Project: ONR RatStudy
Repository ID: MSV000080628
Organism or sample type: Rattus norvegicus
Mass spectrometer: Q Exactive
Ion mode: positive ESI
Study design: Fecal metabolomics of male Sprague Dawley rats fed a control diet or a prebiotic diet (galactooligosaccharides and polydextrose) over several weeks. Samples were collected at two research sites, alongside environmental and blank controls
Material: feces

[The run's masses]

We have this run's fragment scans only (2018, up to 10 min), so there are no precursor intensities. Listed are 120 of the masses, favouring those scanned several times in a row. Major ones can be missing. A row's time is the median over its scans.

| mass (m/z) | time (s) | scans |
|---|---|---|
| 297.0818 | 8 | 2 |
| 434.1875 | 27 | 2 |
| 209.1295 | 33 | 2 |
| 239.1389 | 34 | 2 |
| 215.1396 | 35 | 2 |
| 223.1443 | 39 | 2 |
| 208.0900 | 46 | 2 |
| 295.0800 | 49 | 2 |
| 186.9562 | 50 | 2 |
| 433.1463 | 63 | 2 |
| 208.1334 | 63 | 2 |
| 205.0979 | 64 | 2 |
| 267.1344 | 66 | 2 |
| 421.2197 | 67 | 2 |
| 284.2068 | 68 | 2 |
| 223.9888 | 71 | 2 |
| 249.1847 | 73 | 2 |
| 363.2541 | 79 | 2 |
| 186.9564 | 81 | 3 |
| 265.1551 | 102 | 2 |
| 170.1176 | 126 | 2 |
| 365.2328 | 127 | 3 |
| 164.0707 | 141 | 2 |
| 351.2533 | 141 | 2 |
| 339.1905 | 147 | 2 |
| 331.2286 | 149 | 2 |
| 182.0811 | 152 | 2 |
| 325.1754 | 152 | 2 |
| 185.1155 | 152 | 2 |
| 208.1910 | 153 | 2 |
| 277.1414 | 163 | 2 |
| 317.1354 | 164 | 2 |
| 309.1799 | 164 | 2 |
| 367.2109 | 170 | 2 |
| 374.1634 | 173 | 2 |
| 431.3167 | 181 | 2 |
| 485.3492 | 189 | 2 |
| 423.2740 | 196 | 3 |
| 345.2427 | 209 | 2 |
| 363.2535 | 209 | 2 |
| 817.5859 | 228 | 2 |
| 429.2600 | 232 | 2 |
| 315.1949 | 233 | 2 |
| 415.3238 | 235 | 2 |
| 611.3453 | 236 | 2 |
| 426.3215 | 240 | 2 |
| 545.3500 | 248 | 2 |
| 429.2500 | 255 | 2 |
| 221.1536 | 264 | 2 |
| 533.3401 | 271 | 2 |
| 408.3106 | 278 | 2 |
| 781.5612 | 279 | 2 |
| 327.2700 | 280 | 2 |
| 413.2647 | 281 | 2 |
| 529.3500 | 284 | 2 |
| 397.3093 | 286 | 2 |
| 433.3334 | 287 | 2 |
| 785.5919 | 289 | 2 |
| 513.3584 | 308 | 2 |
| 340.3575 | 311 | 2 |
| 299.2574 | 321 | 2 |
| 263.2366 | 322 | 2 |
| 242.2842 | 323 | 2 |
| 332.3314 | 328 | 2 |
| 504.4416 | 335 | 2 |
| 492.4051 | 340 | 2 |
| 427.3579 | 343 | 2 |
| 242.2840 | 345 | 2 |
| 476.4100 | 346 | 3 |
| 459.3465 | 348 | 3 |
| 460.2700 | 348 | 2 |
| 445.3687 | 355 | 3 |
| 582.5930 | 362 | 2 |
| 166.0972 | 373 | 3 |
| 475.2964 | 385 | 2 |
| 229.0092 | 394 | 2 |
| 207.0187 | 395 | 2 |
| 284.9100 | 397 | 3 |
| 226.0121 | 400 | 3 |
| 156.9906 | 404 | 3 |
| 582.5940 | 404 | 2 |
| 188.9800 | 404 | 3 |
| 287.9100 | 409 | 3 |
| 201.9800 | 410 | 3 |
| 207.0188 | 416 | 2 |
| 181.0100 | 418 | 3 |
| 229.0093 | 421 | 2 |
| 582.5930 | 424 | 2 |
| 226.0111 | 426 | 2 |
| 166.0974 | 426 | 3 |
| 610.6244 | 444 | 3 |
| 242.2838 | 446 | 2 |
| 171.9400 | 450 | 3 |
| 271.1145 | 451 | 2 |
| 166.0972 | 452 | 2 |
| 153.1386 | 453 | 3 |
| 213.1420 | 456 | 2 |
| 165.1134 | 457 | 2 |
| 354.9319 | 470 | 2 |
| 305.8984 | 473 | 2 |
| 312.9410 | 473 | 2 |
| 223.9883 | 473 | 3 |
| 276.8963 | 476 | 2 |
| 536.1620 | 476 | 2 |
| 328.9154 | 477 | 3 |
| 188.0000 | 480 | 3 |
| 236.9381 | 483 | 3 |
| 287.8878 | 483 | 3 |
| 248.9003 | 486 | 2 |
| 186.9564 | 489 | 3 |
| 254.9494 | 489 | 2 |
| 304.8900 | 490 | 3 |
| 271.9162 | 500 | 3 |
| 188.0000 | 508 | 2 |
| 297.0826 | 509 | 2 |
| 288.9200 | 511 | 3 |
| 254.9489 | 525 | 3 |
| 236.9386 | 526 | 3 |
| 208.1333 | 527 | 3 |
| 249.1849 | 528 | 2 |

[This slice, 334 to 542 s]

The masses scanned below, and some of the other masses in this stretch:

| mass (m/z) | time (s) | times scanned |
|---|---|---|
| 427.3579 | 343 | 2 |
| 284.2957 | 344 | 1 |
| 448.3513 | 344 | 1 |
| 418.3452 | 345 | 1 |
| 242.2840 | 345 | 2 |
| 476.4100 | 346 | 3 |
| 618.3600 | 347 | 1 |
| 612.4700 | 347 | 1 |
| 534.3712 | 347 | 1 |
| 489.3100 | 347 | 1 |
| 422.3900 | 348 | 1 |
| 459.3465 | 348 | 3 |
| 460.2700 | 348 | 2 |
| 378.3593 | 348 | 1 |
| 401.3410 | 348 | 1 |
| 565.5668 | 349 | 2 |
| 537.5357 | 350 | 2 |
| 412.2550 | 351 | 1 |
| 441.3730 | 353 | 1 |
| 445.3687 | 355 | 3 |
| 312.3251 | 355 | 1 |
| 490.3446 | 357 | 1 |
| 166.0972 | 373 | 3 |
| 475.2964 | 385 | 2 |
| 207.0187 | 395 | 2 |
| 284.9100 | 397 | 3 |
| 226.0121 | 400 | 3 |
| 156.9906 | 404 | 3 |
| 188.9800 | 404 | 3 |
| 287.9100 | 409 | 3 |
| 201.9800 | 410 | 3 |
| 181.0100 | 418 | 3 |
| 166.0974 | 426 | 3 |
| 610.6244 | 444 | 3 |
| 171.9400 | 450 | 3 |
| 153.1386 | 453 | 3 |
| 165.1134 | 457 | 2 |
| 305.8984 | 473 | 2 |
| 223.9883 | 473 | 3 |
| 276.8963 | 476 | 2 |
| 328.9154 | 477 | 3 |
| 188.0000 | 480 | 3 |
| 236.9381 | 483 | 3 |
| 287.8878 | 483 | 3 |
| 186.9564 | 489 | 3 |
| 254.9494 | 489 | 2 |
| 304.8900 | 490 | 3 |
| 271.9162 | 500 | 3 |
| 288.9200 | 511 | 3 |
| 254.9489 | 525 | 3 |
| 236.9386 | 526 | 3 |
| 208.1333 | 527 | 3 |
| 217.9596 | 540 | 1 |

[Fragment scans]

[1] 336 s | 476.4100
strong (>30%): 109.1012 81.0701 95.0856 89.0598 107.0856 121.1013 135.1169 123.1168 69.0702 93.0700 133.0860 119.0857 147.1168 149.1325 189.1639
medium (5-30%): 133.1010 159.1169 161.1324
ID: Likely formula C30H50O3 ([M+NH4]+, ion C30H54NO3+).
Peak formulas, by exact mass: 189.1639 = C14H21+; 161.1324 = C12H17+; 159.1169 = C12H15+; 149.1325 = C11H17+; 147.1168 = C11H15+; 135.1169 = C10H15+; 133.1010 = C10H13+; 123.1168 = C9H15+; 121.1013 = C9H13+; 119.0857 = C9H11+; 109.1012 = C8H13+; 107.0856 = C8H11+; 95.0856 = C7H11+; 93.0700 = C7H9+; 81.0701 = C6H9+; 69.0702 = C5H9+

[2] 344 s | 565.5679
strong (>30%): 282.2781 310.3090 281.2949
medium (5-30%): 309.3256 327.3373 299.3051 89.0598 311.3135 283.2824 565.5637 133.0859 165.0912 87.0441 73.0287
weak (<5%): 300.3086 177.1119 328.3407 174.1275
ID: [M+H]+ of C36H72N2O2; probably N-[2-(hexadecanoylamino)ethyl]octadecanamide, CCCCCCCCCCCCCCCCCC(=O)NCCNC(=O)CCCCCCCCCCCCCCC or a near isomer.
Peak formulas, by exact mass: 565.5637 = C36H73N2O2+ (precursor); 327.3373 = C20H43N2O+; 310.3090 = C20H40NO+; 309.3256 = C20H41N2+; 299.3051 = C18H39N2O+; 282.2781 = C18H36NO+; 281.2949 = C18H37N2+; 165.0912 = C10H13O2+; 87.0441 = C4H7O2+; 73.0287 = C3H5O2+

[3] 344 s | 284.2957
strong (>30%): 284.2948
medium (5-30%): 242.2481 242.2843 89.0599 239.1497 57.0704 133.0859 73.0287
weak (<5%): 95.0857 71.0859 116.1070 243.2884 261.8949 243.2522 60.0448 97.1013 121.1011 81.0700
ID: Ion formula C18H38NO+; adduct and structure open. May be an in-source fragment.
Peak formulas, by exact mass: 284.2948 = C18H38NO+ (precursor); 242.2843 = C16H36N+ (C2H2O lost); 242.2481 = C15H32NO+ (C3H6 lost); 121.1011 = C9H13+; 116.1070 = C6H14NO+ (C12H24 lost); 97.1013 = C7H13+ (C11H25NO lost); 95.0857 = C7H11+; 81.0700 = C6H9+; 71.0859 = C5H11+; 60.0448 = C2H6NO+; 57.0704 = C4H9+

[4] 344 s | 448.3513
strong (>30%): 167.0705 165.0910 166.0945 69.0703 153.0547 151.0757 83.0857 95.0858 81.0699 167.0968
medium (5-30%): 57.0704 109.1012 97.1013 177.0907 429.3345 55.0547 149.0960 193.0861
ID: Fragments with one fitting formula: 109.1012 C8H13+, 97.1013 C7H13+, 95.0858 C7H11+, 83.0857 C6H11+, 81.0699 C6H9+, 69.0703 C5H9+, 57.0704 C4H9+, 55.0547 C4H7+.

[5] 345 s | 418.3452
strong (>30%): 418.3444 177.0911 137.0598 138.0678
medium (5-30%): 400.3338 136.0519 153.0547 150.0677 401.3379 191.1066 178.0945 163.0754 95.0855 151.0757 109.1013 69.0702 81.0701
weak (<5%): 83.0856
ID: Precursor loses H2O to 400.3338. Fragments with one fitting formula: 109.1013 C8H13+, 95.0855 C7H11+, 83.0856 C6H11+, 81.0701 C6H9+, 69.0702 C5H9+. Tentative formulas, best first: C23H49NO3P+ 0.13.

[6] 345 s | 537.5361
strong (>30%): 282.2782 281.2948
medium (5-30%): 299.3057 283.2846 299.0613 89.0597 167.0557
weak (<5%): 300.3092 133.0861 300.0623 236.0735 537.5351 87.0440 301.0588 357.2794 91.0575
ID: Tentatively N-[2-(hexadecanoylamino)ethyl]hexadecanamide, CCCCCCCCCCCCCCCC(=O)NCCNC(=O)CCCCCCCCCCCCCCC or a related isomer (C34H68N2O2, [M+H]+). This scan alone may not settle the call.
Peak formulas, by exact mass: 537.5351 = C34H69N2O2+ (precursor); 299.3057 = C18H39N2O+; 282.2782 = C18H36NO+; 281.2948 = C18H37N2+

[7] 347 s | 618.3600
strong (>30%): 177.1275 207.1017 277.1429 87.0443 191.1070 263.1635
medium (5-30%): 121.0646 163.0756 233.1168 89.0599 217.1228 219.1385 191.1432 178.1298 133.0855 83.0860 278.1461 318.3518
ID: Fragments with one fitting formula: 89.0599 C4H9O2+, 87.0443 C4H7O2+, 83.0860 C6H11+. Tentative formulas, best first: C27H57NO12P+ 0.23.

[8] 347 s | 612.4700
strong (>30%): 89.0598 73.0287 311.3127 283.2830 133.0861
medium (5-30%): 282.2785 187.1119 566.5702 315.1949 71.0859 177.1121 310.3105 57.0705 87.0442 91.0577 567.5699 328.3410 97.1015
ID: Ion formula C31H66NO10+; adduct and structure open. This scan alone may not settle the call.
Peak formulas, by exact mass: 315.1949 = C20H27O3+; 310.3105 = C20H40NO+; 282.2785 = C18H36NO+; 187.1119 = C13H15O+; 177.1121 = C8H17O4+; 133.0861 = C6H13O3+; 97.1015 = C7H13+; 89.0598 = C4H9O2+; 87.0442 = C4H7O2+; 73.0287 = C3H5O2+; 71.0859 = C5H11+; 57.0705 = C4H9+

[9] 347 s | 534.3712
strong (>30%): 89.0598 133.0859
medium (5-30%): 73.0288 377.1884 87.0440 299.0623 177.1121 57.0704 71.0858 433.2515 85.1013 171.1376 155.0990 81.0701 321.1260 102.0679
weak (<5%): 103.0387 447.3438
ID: Fragments with one fitting formula: 89.0598 C4H9O2+, 87.0440 C4H7O2+, 85.1013 C6H13+, 81.0701 C6H9+, 73.0288 C3H5O2+, 71.0858 C5H11+, 57.0704 C4H9+.

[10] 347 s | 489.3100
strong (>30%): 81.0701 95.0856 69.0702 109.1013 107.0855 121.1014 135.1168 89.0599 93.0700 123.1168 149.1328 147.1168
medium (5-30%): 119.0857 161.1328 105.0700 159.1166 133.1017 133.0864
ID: Likely formula C29H45O4P ([M+H]+, ion C29H46O4P+). This scan alone may not settle the call.
Peak formulas, by exact mass: 161.1328 = C12H17+; 159.1166 = C12H15+; 149.1328 = C11H17+; 147.1168 = C11H15+; 135.1168 = C10H15+; 133.1017 = C10H13+; 123.1168 = C9H15+; 121.1014 = C9H13+; 119.0857 = C9H11+; 109.1013 = C8H13+; 107.0855 = C8H11+; 105.0700 = C8H9+; 95.0856 = C7H11+; 93.0700 = C7H9+; 81.0701 = C6H9+; 69.0702 = C5H9+

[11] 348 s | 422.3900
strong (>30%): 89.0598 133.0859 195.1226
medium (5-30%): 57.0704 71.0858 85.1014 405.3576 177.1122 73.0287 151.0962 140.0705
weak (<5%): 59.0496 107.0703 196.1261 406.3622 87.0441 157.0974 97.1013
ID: Fragments with one fitting formula: 89.0598 C4H9O2+, 85.1014 C6H13+, 73.0287 C3H5O2+, 71.0858 C5H11+, 57.0704 C4H9+.

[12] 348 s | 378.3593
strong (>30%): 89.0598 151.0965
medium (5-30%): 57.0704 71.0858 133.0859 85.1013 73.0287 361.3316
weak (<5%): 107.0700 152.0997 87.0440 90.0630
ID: [M+NH4]+ of C21H44O4; probably 2-[2-(2-pentadecoxyethoxy)ethoxy]ethanol, CCCCCCCCCCCCCCCOCCOCCOCCO or a near isomer.
Peak formulas, by exact mass: 361.3316 = C21H45O4+ (NH3 lost); 151.0965 = C6H15O4+; 107.0700 = C4H11O3+; 85.1013 = C6H13+; 73.0287 = C3H5O2+; 71.0858 = C5H11+; 57.0704 = C4H9+

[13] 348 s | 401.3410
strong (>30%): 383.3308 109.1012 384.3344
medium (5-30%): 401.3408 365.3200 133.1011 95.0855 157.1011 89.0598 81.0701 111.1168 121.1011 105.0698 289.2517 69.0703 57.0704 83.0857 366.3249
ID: Likely formula C27H44O2 ([M+H]+, ion C27H45O2+). Likely class: Steroids and steroid derivatives.
Ranked candidates for C27H44O2 [M+H]+: CC(C)CCCC(C)C1CC(=O)C2C3=CCC4CC(O)CCC4(C)C3CCC21C 0.14; 7-Oxocholesterol, CC(C)CCCC(C)C1CCC2C3C(=O)C=C4CC(O)CCC4(C)C3CCC12C 0.12; cholesta-5,7-dien-3beta,25-diol, CC(CCCC(C)(C)O)C1CCC2C3=CC=C4CC(O)CCC4(C)C3CCC21C 0.05; alfacalcidol, C=C1C(=CC=C2CCCC3(C)C2CCC3C(C)CCCC(C)C)CC(O)CC1O 0.04; something else 0.65
Peak formulas, by exact mass: 401.3408 = C27H45O2+ (precursor); 383.3308 = C27H43O+ (H2O lost); 365.3200 = C27H41+ (2 H2O lost); 289.2517 = C20H33O+ (C7H12O lost); 157.1011 = C12H13+; 133.1011 = C10H13+; 121.1011 = C9H13+; 111.1168 = C8H15+; 109.1012 = C8H13+; 105.0698 = C8H9+; 95.0855 = C7H11+; 83.0857 = C6H11+; 81.0701 = C6H9+; 69.0703 = C5H9+; 57.0704 = C4H9+

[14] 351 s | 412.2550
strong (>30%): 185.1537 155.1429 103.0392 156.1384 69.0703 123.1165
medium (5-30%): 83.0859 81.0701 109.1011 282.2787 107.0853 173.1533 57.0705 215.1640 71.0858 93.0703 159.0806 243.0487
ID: Ion formula C18H38NO9+; adduct and structure open.
Peak formulas, by exact mass: 215.1640 = C12H23O3+ (C6H15NO6 lost); 185.1537 = C11H21O2+; 173.1533 = C10H21O2+; 159.0806 = C11H11O+; 156.1384 = C9H18NO+; 155.1429 = C10H19O+; 123.1165 = C9H15+; 109.1011 = C8H13+; 107.0853 = C8H11+; 103.0392 = C4H7O3+; 93.0703 = C7H9+; 83.0859 = C6H11+; 81.0701 = C6H9+; 71.0858 = C5H11+; 69.0703 = C5H9+; 57.0705 = C4H9+

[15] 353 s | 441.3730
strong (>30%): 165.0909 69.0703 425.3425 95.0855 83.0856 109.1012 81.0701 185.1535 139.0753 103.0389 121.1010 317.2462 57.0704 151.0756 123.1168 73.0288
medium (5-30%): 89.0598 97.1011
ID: Ion formula C30H49O2+; adduct and structure open.
Peak formulas, by exact mass: 425.3425 = C29H45O2+ (CH4 lost); 317.2462 = C21H33O2+ (C9H16 lost); 185.1535 = C11H21O2+; 165.0909 = C10H13O2+; 151.0756 = C9H11O2+; 139.0753 = C8H11O2+; 123.1168 = C9H15+; 121.1010 = C9H13+; 109.1012 = C8H13+; 97.1011 = C7H13+; 95.0855 = C7H11+; 83.0856 = C6H11+; 81.0701 = C6H9+; 73.0288 = C3H5O2+; 69.0703 = C5H9+; 57.0704 = C4H9+

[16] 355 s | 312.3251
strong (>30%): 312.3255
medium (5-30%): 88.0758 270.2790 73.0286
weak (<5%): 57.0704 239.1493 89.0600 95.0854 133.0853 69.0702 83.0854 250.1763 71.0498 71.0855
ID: Likely formula C20H41NO ([M+H]+, ion C20H42NO+).
Ranked candidates for C20H41NO [M+H]+: N-hexadecylbutanamide, CCCCCCCCCCCCCCCCNC(=O)CCC 0.34; N-hexadecyl-2-methylpropanamide, CCCCCCCCCCCCCCCCNC(=O)C(C)C 0.04; something else 0.62
Peak formulas, by exact mass: 312.3255 = C20H42NO+ (precursor); 270.2790 = C17H36NO+ (C3H6 lost); 95.0854 = C7H11+; 88.0758 = C4H10NO+; 83.0854 = C6H11+; 71.0855 = C5H11+; 71.0498 = C4H7O+; 69.0702 = C5H9+; 57.0704 = C4H9+

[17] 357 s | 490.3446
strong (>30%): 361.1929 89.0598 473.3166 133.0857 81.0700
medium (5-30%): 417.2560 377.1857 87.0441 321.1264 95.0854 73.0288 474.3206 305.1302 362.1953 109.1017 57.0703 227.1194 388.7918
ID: Ion formula C29H49NO3P+; adduct and structure open. Another ion of the same compound would help confirm this.
Peak formulas, by exact mass: 473.3166 = C29H46O3P+ (NH3 lost); 417.2560 = C25H38O3P+ (C4H11N lost); 361.1929 = C21H30O3P+ (C8H19N lost); 305.1302 = C17H22O3P+ (C12H27N lost); 109.1017 = C8H13+; 95.0854 = C7H11+; 81.0700 = C6H9+; 57.0703 = C4H9+

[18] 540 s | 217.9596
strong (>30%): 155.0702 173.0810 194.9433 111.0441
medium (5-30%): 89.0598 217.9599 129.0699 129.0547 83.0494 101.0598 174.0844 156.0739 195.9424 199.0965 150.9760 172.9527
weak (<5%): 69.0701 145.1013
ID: Unknown.

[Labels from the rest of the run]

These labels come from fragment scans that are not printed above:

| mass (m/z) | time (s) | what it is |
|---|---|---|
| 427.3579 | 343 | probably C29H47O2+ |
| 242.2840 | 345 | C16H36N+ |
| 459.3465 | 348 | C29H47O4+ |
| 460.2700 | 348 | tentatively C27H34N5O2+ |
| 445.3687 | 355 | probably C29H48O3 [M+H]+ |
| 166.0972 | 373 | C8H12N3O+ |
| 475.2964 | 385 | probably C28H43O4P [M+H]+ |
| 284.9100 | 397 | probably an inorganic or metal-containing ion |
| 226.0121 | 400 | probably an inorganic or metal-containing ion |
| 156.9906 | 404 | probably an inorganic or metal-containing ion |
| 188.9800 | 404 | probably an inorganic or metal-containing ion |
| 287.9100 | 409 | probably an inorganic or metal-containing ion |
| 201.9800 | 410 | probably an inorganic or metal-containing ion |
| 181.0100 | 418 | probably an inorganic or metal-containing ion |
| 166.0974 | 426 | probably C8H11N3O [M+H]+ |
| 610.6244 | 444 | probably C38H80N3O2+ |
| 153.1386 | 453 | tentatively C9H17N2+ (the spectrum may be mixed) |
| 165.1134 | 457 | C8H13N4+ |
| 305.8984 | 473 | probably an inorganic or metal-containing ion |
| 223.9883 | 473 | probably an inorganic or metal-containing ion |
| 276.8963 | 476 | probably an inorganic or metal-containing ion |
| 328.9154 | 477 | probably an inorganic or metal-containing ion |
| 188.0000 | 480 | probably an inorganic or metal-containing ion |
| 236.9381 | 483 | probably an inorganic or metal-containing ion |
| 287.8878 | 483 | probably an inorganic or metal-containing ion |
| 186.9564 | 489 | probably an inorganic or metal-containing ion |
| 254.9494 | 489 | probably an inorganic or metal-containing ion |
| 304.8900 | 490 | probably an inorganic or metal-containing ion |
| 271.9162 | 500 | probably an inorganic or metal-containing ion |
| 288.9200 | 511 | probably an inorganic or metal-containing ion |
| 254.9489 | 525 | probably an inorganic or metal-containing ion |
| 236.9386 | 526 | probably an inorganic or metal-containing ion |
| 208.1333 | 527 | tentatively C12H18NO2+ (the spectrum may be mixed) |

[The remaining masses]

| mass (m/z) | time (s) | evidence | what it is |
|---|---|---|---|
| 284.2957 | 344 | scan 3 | C18H38NO+ |
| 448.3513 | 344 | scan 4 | unassigned |
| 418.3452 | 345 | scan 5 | unassigned |
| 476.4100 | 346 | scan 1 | probably C30H50O3 [M+NH4]+ |
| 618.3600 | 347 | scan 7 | unassigned |
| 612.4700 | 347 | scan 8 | probably C31H66NO10+ |
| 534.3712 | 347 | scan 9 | unassigned |
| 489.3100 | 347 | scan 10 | probably C29H45O4P [M+H]+ |
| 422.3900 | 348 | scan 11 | unassigned |
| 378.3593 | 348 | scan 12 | likely 2-[2-(2-pentadecoxyethoxy)ethoxy]ethanol or an isomer, C21H44O4 [M+NH4]+, usually a lab contaminant |
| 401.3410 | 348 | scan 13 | probably C27H44O2 [M+H]+ |
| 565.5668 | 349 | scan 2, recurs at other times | likely N-[2-(hexadecanoylamino)ethyl]octadecanamide or an isomer, C36H72N2O2 [M+H]+, usually a lab contaminant (perhaps background, or a peak's tail) |
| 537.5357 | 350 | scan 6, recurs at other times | tentatively N-[2-(hexadecanoylamino)ethyl]hexadecanamide or an isomer, C34H68N2O2 [M+H]+, usually a lab contaminant (perhaps background, or a peak's tail) |
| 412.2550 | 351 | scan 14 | C18H38NO9+ |
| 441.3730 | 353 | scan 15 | C30H49O2+ |
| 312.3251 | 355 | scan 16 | probably C20H41NO [M+H]+ |
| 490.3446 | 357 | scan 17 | probably C29H49NO3P+ |
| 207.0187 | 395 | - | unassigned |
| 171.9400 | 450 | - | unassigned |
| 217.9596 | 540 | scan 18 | unassigned |